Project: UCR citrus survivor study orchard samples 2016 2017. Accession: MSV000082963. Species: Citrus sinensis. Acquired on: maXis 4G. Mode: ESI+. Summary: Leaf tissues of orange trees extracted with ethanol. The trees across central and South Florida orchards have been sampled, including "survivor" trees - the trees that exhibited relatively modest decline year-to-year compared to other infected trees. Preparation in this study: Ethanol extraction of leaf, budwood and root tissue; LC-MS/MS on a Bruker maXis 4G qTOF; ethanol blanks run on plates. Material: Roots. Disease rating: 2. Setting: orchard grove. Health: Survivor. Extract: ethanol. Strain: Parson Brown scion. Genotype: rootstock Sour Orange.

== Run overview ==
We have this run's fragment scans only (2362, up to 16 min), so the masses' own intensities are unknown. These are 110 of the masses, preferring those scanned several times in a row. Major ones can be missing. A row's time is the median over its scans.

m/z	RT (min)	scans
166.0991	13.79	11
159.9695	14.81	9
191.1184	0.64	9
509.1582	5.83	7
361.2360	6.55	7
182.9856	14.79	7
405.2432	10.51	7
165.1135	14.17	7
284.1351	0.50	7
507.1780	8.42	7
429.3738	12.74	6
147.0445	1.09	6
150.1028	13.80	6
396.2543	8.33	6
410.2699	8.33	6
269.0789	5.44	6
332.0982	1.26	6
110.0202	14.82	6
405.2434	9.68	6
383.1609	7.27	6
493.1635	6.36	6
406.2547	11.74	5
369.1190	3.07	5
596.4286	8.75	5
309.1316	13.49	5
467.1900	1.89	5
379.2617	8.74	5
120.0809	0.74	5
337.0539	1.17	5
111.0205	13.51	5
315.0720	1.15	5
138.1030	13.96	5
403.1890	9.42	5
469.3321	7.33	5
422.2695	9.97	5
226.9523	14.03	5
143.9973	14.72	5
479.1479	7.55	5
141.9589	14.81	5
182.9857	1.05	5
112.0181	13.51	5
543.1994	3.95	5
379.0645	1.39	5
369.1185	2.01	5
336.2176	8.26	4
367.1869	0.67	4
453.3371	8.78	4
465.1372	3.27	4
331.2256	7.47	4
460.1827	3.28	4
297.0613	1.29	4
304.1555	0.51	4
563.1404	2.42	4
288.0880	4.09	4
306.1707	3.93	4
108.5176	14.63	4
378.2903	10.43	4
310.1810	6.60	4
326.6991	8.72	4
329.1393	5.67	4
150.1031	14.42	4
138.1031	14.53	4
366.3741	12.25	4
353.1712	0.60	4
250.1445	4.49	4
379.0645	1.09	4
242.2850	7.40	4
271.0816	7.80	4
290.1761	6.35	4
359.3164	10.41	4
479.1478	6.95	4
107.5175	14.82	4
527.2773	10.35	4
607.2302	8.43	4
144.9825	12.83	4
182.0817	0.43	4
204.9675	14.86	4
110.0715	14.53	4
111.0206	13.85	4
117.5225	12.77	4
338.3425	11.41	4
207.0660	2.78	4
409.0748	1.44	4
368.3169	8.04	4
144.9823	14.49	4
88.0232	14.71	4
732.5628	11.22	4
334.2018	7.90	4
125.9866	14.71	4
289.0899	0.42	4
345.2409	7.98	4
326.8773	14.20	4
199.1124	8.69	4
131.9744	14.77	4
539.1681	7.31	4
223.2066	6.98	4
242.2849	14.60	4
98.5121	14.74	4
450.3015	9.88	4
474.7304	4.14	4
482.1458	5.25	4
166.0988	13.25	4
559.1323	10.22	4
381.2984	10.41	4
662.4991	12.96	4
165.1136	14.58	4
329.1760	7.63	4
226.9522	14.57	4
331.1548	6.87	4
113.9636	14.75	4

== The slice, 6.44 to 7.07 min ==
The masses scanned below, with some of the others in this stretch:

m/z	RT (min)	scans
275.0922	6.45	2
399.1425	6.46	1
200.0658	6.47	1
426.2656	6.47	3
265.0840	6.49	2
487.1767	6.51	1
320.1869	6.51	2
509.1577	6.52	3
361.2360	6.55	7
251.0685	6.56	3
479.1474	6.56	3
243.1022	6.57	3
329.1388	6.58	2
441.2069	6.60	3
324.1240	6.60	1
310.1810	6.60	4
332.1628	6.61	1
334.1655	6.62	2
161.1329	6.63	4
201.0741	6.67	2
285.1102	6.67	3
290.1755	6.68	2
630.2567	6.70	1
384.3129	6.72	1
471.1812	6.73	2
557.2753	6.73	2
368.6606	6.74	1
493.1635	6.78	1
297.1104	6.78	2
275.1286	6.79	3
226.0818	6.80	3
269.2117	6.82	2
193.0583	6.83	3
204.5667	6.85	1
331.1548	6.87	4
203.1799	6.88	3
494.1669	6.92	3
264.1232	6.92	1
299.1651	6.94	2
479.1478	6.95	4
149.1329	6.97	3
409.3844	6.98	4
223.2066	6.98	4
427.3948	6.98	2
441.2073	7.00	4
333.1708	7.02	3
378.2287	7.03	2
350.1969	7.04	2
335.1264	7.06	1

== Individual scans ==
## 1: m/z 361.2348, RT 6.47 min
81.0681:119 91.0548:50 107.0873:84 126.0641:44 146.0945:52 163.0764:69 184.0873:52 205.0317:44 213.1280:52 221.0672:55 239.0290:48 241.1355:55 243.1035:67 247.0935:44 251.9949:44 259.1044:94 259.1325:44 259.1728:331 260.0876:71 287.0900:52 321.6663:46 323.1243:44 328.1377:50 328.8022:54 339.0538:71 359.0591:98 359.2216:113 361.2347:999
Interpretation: Best ion formula, uncertain: C20H34NaO4+. A better scan would help confirm this.

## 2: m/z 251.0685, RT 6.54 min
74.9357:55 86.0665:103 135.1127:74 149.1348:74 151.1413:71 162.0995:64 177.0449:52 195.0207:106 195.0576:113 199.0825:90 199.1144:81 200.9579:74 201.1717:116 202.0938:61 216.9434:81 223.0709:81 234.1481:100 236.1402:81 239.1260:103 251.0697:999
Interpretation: Ion formula C14H12NaO3+; adduct and structure open. Another ion of the same compound would help confirm this.

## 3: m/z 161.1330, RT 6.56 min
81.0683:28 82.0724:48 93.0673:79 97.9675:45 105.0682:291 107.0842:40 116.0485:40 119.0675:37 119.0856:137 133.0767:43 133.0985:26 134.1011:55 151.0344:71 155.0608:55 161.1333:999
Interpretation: Ion formula C12H17+; adduct and structure open. A better scan would help confirm this.

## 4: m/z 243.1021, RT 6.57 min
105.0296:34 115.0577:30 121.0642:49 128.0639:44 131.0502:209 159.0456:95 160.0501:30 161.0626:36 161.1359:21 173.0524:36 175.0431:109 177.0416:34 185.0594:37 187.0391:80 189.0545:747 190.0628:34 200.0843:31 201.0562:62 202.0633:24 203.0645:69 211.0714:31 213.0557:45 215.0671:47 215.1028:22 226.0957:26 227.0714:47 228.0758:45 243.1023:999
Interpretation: Ion formula C15H15O3+; adduct and structure open. A better scan would help confirm this. (p = 0.95).
Chance of each structure: Meranzin, COc1ccc2ccc(=O)oc2c1CC(O)C(C)(C)O as [M+H-2H2O]+, p=11% | Auraptenol, C=C(C)C(O)Cc1c(OC)ccc2ccc(=O)oc12 as [M+H-H2O]+, p=6% | something else, p=83%
Fragment ions: 121.0642 C8H9O+ | 131.0502 C9H7O+ | 185.0594 C12H9O2+ (C3H6O lost) | 187.0391 C11H7O3+ (C4H8 lost) | 189.0545 C11H9O3+ (C4H6 lost) | 213.0557 C13H9O3+ (C2H6 lost) | 227.0714 C14H11O3+ (CH4 lost) | 243.1023 C15H15O3+ (precursor)

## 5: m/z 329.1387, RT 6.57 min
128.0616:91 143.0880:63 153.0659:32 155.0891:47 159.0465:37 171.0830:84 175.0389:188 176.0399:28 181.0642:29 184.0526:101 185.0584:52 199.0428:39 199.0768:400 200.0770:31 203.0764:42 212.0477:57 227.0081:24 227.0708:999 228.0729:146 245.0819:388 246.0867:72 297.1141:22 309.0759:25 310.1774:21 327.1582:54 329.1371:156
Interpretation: Ion formula C19H21O5+; adduct and structure open. (p = 1.00).
Chance of each structure for C19H22O6 [M+H-H2O]+: CC(C)CC(=O)OC1C(O)c2c(ccc3ccc(=O)oc23)OC1(C)C, p=8% | CC(C)CC(=O)OC1c2c(ccc3ccc(=O)oc23)OC(C)(C)C1O, p=5% | something else, p=87%
Fragment ions: 175.0389 C10H7O3+ | 184.0526 C12H8O2+• | 199.0768 C13H11O2+ | 227.0708 C14H11O3+ | 245.0819 C14H13O4+ (C5H8O lost) | 329.1371 C19H21O5+ (precursor)

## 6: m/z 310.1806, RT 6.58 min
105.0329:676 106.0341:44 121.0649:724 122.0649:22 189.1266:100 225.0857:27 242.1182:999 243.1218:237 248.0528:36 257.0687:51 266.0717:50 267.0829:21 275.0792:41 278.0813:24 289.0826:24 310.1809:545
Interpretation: Best ion formula, uncertain: C20H24NO2+. A better scan would help confirm this. (p = 0.79).
Fragment ions: 105.0329 C7H5O+ | 121.0649 C8H9O+ | 242.1182 C15H16NO2+ (C5H8 lost) | 310.1809 C20H24NO2+ (precursor)

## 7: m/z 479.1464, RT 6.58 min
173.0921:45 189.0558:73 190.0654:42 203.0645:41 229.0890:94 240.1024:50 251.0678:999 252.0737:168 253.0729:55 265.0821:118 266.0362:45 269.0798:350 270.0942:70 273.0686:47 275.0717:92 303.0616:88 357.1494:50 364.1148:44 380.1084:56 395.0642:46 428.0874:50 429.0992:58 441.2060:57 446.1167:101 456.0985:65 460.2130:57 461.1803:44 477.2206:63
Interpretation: Best ion formula, uncertain: C28H24NaO6+. A better scan would help confirm this. (p = 0.83).
Fragment ions: 189.0558 C11H9O3+ | 251.0678 C14H12NaO3+ | 269.0798 C14H14NaO4+ | 275.0717 C18H11O3+ | 357.1494 C24H21O3+

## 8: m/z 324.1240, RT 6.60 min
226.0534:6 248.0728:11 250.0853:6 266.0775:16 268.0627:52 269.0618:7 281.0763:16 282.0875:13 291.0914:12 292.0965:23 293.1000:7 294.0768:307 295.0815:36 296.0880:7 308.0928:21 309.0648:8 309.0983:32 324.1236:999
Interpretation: Ion formula C19H18NO4+; adduct and structure open. A better scan would help confirm this. (p = 0.95).
Fragment ions: 292.0965 C18H14NO3+ (CH4O lost) | 294.0768 C17H12NO4+ (C2H6 lost) | 308.0928 C18H14NO4+ (CH4 lost) | 324.1236 C19H18NO4+ (precursor)

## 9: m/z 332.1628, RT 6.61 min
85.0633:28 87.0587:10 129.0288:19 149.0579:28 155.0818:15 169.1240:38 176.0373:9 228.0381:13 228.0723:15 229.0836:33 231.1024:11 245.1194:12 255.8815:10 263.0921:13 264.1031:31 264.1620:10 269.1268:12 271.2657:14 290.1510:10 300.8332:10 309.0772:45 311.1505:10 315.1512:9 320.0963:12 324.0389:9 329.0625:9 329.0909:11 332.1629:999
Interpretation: Best ion formula, uncertain: C20H23NNaO2+. Another ion of the same compound would help confirm this.

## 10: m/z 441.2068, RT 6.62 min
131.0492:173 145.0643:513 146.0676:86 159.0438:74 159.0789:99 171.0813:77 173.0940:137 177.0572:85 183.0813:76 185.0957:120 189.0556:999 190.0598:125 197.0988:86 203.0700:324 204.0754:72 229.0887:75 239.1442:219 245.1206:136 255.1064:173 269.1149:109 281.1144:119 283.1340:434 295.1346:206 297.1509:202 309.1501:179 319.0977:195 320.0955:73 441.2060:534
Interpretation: Likely calcium adduct ion: CaC17H39NO7S+. (p = 0.61)

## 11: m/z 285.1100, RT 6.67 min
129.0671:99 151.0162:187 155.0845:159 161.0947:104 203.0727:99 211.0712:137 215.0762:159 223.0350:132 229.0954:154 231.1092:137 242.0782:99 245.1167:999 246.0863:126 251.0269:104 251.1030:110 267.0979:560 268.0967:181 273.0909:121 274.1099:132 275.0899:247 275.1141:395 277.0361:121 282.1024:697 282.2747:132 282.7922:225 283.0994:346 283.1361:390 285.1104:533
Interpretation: Best ion formula, uncertain: C15H18NaO4+. A better scan would help confirm this. Some main peaks are unassigned, so the spectrum may be mixed.

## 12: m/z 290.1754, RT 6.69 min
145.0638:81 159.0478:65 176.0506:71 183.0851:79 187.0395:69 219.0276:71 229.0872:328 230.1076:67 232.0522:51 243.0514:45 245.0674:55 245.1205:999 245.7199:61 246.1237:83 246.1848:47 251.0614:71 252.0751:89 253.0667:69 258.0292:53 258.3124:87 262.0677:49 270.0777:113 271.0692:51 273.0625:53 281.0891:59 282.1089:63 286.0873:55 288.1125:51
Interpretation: Ion formula C17H24NO3+; adduct and structure open. A better scan would help confirm this. Some main peaks are unassigned, so the spectrum may be mixed.

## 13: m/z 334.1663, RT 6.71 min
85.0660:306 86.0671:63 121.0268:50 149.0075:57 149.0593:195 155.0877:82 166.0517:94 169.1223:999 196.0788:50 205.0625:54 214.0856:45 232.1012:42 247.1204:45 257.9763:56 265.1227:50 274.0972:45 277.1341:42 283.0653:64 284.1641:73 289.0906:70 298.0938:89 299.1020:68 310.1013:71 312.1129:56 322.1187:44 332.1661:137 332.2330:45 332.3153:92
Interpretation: Best ion formula, uncertain: C18H24NO5+. (p = 0.63).
Fragment ions: 149.0593 C9H9O2+ | 169.1223 C10H17O2+

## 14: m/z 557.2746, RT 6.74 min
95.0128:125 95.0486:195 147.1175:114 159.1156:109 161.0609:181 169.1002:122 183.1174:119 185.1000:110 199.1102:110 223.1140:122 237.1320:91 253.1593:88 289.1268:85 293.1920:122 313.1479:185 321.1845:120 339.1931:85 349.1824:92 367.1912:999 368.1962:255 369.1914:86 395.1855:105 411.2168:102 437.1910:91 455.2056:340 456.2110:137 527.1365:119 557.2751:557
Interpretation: C31H41O9+; most likely C31H40O9 as [M+H]+. No structure assigned. A better scan would help confirm this. (p = 0.76).
Chance of each structure for C31H40O9 [M+H]+: CC(C)CC(=O)OC1CC2C(C)(C)OC3CC(=O)OCC32C2CCC3(C)C(c4ccoc4)OC(=O)C4OC43C12C (in silico), p=12% | CC(=O)OC1CC2C(C)(C)C(=O)C3OC(C)(C)OC3C2(C)C2CCC3(C)C(c4ccoc4)OC(=O)C4OC43C12C, p=3% | something else, p=85%
Fragment ions: 95.0128 C5H3O2+ | 95.0486 C6H7O+ | 147.1175 C11H15+ | 161.0609 C10H9O2+ | 183.1174 C14H15+ | 253.1593 C18H21O+ | 367.1912 C23H27O4+ | 369.1914 C19H29O7+ | 395.1855 C24H27O5+ | 411.2168 C25H31O5+ | 557.2751 C31H41O9+ (precursor)

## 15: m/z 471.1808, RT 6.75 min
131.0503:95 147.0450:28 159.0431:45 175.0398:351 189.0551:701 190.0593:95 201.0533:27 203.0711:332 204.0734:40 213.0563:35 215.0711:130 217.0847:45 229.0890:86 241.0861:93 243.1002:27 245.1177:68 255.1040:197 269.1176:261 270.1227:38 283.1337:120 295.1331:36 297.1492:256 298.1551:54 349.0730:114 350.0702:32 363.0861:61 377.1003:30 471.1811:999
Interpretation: C29H27O6+; most likely C29H26O6 as [M+H]+. No structure assigned. (p = 0.93).
Fragment ions: 131.0503 C9H7O+ | 147.0450 C9H7O2+ | 175.0398 C10H7O3+ | 189.0551 C11H9O3+ | 203.0711 C12H11O3+ | 215.0711 C13H11O3+ | 241.0861 C15H13O3+ | 245.1177 C15H17O3+ | 269.1176 C17H17O3+ | 283.1337 C18H19O3+ | 295.1331 C19H19O3+ | 297.1492 C19H21O3+ | 363.0861 C21H15O6+ | 471.1811 C29H27O6+ (precursor)

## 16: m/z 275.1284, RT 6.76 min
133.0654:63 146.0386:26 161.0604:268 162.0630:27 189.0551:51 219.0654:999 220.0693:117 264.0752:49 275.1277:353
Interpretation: C16H19O4+; most likely C16H18O4 as [M+H]+. No structure assigned. (p = 0.92). Likely class: Coumarins and derivatives.
Chance of each structure for C16H18O4 [M+H]+: Coumurrayin, COc1cc(OC)c2ccc(=O)oc2c1CC=C(C)C, p=12% | something else, p=88%
Fragment ions: 133.0654 C9H9O+ | 161.0604 C10H9O2+ | 189.0551 C11H9O3+ (C5H10O lost) | 219.0654 C12H11O4+ (C4H8 lost) | 275.1277 C16H19O4+ (precursor)

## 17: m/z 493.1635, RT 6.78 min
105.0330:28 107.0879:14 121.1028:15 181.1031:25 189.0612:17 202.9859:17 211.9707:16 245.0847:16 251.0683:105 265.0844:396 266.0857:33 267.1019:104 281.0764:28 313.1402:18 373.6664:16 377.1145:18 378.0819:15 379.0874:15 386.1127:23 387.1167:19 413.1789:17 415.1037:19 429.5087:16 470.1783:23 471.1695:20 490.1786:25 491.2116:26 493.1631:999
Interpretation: Appears at about the same time as scan 15, and together they fit one molecule, C29H26O6, as [M+H]+ there and [M+Na]+ here. So this ion is probably C29H26NaO6+.
Fragment ions: 105.0330 C7H5O+ | 251.0683 C14H12NaO3+ | 265.0844 C15H14NaO3+ | 267.1019 C17H15O3+ | 377.1145 C24H18NaO3+ | 493.1631 C29H26NaO6+ (precursor)

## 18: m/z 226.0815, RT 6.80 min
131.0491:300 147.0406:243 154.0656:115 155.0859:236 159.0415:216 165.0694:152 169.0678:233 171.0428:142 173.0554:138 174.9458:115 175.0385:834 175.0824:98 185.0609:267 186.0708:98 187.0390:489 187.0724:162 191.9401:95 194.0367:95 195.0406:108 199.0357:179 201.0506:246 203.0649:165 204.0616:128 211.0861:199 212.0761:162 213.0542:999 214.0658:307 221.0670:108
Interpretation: Small ions: 155.0859 C12H11+. Formula: undetermined. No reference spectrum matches.

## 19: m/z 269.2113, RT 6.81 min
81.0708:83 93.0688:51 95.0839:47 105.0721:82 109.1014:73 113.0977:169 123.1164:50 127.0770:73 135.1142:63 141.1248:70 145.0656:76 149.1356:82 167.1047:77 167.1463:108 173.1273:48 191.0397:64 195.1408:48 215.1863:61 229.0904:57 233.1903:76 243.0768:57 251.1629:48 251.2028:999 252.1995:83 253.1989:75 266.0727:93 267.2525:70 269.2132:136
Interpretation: Best ion formula, uncertain: C16H29O3+. A better scan would help confirm this.

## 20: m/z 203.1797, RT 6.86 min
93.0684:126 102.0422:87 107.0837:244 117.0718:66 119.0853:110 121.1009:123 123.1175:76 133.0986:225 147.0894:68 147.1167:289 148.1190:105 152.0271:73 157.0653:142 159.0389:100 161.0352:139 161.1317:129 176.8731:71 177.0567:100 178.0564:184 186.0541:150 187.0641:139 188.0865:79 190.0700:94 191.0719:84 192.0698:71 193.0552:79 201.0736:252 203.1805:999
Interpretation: Ion formula C15H23+; adduct and structure open. A better scan would help confirm this.

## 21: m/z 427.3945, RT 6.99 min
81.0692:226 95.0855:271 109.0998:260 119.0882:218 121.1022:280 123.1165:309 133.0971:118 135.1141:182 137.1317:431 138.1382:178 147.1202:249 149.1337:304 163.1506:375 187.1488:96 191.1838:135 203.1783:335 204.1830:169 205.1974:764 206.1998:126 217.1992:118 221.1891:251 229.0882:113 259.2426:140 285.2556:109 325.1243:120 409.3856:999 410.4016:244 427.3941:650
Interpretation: Ion formula C30H51O+; adduct and structure open.

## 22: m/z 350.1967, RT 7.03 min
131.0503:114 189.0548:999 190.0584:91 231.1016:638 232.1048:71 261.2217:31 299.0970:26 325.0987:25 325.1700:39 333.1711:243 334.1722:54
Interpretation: Tentative formulas, best first: C19H28NO5+, score 0.50. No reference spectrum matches.

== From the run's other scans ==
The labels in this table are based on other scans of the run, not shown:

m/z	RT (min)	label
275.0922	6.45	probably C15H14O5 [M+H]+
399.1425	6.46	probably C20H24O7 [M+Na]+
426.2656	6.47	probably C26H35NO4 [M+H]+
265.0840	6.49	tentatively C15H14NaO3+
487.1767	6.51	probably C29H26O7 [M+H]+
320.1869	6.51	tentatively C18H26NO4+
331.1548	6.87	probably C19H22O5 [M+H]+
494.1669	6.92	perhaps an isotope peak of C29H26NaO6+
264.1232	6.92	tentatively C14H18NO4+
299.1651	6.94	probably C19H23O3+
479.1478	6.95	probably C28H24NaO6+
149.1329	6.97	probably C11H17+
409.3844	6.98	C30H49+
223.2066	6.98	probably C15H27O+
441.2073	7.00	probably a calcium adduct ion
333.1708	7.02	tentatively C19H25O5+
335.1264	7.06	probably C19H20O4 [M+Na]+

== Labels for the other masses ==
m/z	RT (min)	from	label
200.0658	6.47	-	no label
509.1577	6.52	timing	probably [M+Na]+ of the molecule that gives 487.1767 (C29H26O7)
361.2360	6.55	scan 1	tentatively C20H34NaO4+
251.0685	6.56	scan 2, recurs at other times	probably C14H12NaO3+ (perhaps background, or a peak's tail)
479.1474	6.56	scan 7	tentatively C28H24NaO6+
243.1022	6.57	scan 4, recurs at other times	probably C15H15O3+ (perhaps background, or a peak's tail)
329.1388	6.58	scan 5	C19H21O5+
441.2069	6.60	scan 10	probably a calcium adduct ion
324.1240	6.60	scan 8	probably C19H18NO4+
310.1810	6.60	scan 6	tentatively C20H24NO2+
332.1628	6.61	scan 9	tentatively C20H23NNaO2+
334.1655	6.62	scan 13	tentatively C18H24NO5+
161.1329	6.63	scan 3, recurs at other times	probably C12H17+ (perhaps background, or a peak's tail)
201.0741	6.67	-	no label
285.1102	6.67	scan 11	tentatively C15H18NaO4+ (the spectrum may be mixed)
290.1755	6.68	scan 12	probably C17H24NO3+ (the spectrum may be mixed)
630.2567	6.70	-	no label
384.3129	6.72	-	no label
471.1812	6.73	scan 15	probably C29H26O6 [M+H]+
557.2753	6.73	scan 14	probably C31H40O9 [M+H]+
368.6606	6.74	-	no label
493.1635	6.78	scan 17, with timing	probably [M+Na]+ of the molecule that gives 471.1812 (C29H26O6)
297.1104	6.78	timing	probably [M+Na]+ of the molecule that gives 275.1286 (C16H18O4)
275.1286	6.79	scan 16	probably C16H18O4 [M+H]+
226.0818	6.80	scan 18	no label
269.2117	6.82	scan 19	tentatively C16H29O3+
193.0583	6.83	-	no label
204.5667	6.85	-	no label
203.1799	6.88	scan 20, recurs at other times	probably C15H23+ (perhaps background, or a peak's tail)
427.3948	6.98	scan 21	probably C30H51O+
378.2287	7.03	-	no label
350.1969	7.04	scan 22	no label

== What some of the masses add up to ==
- At 6.51 min, 2 masses probably come from one molecule, C29H26O7: 487.1767 [M+H]+ and 509.1577 [M+Na]+.
- At 6.73 min, 2 masses probably come from one molecule, C29H26O6: 471.1812 [M+H]+ and 493.1635 [M+Na]+.
- At 6.79 min, 2 masses probably come from one molecule, C16H18O4: 275.1286 [M+H]+ and 297.1104 [M+Na]+.